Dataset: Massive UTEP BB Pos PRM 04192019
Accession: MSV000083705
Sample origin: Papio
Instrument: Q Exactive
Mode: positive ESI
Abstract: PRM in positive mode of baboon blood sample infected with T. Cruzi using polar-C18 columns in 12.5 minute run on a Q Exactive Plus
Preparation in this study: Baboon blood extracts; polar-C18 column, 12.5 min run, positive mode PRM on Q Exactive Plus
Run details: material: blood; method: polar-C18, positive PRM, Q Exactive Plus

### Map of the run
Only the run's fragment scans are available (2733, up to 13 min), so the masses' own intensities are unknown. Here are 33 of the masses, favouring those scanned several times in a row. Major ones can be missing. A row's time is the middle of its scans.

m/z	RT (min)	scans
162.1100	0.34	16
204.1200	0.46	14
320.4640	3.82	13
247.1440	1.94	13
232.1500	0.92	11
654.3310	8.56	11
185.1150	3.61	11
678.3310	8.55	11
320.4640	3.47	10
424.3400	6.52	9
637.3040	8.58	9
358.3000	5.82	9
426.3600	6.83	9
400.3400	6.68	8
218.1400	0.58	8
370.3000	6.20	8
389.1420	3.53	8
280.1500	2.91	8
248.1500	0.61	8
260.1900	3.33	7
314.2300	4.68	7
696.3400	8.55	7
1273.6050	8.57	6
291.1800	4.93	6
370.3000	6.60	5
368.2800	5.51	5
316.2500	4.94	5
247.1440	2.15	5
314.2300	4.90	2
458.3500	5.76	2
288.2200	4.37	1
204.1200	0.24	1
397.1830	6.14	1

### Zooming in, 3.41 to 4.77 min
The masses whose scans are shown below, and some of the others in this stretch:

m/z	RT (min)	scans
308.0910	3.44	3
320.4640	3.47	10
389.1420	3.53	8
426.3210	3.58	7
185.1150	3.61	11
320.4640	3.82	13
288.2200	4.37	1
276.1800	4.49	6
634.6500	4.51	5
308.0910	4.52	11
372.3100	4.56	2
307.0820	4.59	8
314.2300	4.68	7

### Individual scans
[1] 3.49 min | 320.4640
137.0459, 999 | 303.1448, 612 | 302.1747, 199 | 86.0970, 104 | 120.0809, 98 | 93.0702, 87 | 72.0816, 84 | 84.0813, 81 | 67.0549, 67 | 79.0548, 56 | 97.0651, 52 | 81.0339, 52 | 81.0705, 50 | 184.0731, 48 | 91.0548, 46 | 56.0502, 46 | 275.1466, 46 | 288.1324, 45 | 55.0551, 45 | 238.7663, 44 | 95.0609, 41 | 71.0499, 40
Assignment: Low-mass fragments fit 120.0809 C8H10N+, 93.0702 C7H9+, 86.0970 C5H12N+, 84.0813 C5H10N+, 79.0548 C6H7+, 72.0816 C4H10N+, 67.0549 C5H7+.

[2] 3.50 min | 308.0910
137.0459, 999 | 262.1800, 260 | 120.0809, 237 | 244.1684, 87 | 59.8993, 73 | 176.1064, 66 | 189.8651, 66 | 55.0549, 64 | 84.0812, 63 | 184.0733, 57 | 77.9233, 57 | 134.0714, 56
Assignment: Tentative composition C17H11N5Na+. This scan alone may not settle the call.

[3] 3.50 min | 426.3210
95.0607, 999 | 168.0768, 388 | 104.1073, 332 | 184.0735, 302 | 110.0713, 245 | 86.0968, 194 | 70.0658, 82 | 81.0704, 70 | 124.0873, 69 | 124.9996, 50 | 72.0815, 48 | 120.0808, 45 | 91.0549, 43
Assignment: Low-mass fragments fit 104.1073 C5H14NO+, 95.0607 C5H7N2+, 86.0968 C5H12N+, 81.0704 C6H9+, 70.0658 C4H8N+.

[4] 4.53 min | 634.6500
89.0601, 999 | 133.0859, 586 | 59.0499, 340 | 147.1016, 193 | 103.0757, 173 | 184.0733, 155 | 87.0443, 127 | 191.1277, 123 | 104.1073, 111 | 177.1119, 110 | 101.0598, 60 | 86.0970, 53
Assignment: Low-mass fragments fit 104.1073 C5H14NO+, 89.0601 C4H9O2+, 87.0443 C4H7O2+, 86.0970 C5H12N+, 59.0499 C3H7O+.

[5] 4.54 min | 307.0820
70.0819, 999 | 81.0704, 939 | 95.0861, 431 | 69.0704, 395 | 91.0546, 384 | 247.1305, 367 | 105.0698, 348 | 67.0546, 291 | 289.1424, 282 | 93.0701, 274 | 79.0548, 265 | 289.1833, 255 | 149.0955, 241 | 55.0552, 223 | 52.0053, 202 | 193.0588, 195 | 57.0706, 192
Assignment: Tentative composition C16H11N4O3+. The call may need more than this one scan.

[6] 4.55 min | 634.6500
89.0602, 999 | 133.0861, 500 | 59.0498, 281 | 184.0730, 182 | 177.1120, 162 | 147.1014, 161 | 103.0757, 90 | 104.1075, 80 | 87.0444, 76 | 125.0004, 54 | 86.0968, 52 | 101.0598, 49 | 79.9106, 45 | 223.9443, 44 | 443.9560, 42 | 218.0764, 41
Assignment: Low-mass fragments fit 104.1075 C5H14NO+, 89.0602 C4H9O2+, 87.0444 C4H7O2+, 86.0968 C5H12N+, 59.0498 C3H7O+.

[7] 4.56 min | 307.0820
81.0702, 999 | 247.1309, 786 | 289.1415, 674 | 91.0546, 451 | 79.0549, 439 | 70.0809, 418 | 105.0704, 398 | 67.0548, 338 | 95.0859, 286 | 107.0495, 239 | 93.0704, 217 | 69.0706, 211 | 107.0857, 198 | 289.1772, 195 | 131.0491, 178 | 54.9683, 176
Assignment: Tentative composition C16H11N4O3+. The call may need more than this one scan.

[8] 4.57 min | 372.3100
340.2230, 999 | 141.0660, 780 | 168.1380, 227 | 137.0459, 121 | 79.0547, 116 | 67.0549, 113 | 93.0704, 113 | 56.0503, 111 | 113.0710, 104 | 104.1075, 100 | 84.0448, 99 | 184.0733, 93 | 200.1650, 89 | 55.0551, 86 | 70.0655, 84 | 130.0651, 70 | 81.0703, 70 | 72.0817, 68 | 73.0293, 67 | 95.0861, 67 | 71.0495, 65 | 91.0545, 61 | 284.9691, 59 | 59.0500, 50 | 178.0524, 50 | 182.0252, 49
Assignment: Tentative composition C21H42NO4+. This scan alone may not settle the call.

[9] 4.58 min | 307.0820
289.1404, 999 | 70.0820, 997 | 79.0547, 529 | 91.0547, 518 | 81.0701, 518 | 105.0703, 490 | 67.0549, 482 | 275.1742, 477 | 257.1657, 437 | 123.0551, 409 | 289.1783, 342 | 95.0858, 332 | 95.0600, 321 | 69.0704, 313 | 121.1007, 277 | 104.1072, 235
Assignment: Tentative composition C16H11N4O3+. The call may need more than this one scan.

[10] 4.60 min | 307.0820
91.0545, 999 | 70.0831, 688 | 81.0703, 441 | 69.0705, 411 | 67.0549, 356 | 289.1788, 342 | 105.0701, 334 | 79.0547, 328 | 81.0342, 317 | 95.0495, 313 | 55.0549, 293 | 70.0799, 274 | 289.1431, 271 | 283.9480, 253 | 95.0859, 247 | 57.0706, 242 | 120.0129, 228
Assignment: Tentative composition C15H15O7+. (p = 0.51).
Peak formulas, by exact mass: m/z 55.0549 C4H7+ | m/z 57.0706 C4H9+ | m/z 67.0549 C5H7+ | m/z 69.0705 C5H9+ | m/z 79.0547 C6H7+ | m/z 81.0342 C5H5O+ | m/z 81.0703 C6H9+ | m/z 91.0545 C7H7+ | m/z 95.0495 C6H7O+ | m/z 95.0859 C7H11+ | m/z 105.0701 C8H9+

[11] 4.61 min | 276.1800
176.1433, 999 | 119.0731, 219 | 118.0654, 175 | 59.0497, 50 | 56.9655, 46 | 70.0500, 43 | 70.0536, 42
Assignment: Tentative composition C13H26NO5+. This scan alone may not settle the call. (p = 0.81).
Peak formulas, by exact mass: m/z 59.0497 C3H7O+ | m/z 118.0654 C8H8N+ | m/z 176.1433 C12H18N+

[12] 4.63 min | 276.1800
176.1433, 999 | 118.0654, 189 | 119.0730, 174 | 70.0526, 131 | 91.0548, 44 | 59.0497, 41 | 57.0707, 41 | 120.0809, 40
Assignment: Tentative composition C13H26NO5+. This scan alone may not settle the call. (p = 0.83).
Peak formulas, by exact mass: m/z 57.0707 C4H9+ | m/z 59.0497 C3H7O+ | m/z 91.0548 C7H7+ | m/z 118.0654 C8H8N+ | m/z 120.0809 C8H10N+ | m/z 176.1433 C12H18N+

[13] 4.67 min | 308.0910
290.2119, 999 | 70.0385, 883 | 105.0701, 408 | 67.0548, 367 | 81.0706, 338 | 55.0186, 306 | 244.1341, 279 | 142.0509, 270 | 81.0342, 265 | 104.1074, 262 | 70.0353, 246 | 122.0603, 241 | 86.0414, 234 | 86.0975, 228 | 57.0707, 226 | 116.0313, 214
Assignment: Low-mass fragments fit 105.0701 C8H9+, 104.1074 C5H14NO+, 86.0975 C5H12N+, 81.0706 C6H9+, 67.0548 C5H7+, 57.0707 C4H9+, 55.0186 C3H3O+.

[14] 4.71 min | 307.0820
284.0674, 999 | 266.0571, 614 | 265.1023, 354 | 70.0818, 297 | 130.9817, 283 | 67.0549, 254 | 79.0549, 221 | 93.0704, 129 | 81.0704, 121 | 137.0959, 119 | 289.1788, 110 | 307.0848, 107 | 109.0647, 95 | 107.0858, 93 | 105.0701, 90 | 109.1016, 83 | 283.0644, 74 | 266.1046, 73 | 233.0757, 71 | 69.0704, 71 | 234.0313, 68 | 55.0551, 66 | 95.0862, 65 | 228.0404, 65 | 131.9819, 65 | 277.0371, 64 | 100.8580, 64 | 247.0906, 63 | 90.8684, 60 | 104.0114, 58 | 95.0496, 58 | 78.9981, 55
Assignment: Low-mass fragments fit 109.1016 C8H13+, 107.0858 C8H11+, 105.0701 C8H9+, 95.0862 C7H11+, 93.0704 C7H9+, 81.0704 C6H9+, 79.0549 C6H7+, 69.0704 C5H9+, 67.0549 C5H7+, 55.0551 C4H7+.

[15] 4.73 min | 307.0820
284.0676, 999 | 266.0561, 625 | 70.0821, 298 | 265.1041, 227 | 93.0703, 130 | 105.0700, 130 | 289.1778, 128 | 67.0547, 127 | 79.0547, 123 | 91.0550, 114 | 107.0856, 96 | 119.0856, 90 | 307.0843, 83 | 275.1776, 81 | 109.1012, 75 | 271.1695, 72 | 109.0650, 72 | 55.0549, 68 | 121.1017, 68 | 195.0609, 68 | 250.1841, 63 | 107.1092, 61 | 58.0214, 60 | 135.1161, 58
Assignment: Low-mass fragments fit 121.1017 C9H13+, 109.1012 C8H13+, 107.0856 C8H11+, 105.0700 C8H9+, 93.0703 C7H9+, 91.0550 C7H7+, 79.0547 C6H7+, 67.0547 C5H7+, 55.0549 C4H7+.

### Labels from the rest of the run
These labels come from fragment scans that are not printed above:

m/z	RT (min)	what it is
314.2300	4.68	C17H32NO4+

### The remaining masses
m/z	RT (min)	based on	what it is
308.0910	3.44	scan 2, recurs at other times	tentatively C17H11N5Na+ (perhaps background, or a peak's tail)
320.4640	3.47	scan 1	unlabelled
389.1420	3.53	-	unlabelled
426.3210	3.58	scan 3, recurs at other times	unlabelled (perhaps background, or a peak's tail)
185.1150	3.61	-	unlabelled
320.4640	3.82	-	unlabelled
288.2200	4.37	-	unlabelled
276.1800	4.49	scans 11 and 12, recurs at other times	tentatively C13H26NO5+ (perhaps background, or a peak's tail)
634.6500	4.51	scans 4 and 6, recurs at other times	unlabelled (perhaps background, or a peak's tail)
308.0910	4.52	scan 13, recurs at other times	unlabelled (perhaps background, or a peak's tail)
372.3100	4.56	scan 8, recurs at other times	tentatively C21H42NO4+ (perhaps background, or a peak's tail)
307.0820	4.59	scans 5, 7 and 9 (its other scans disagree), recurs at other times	tentatively C16H11N4O3+ (perhaps background, or a peak's tail)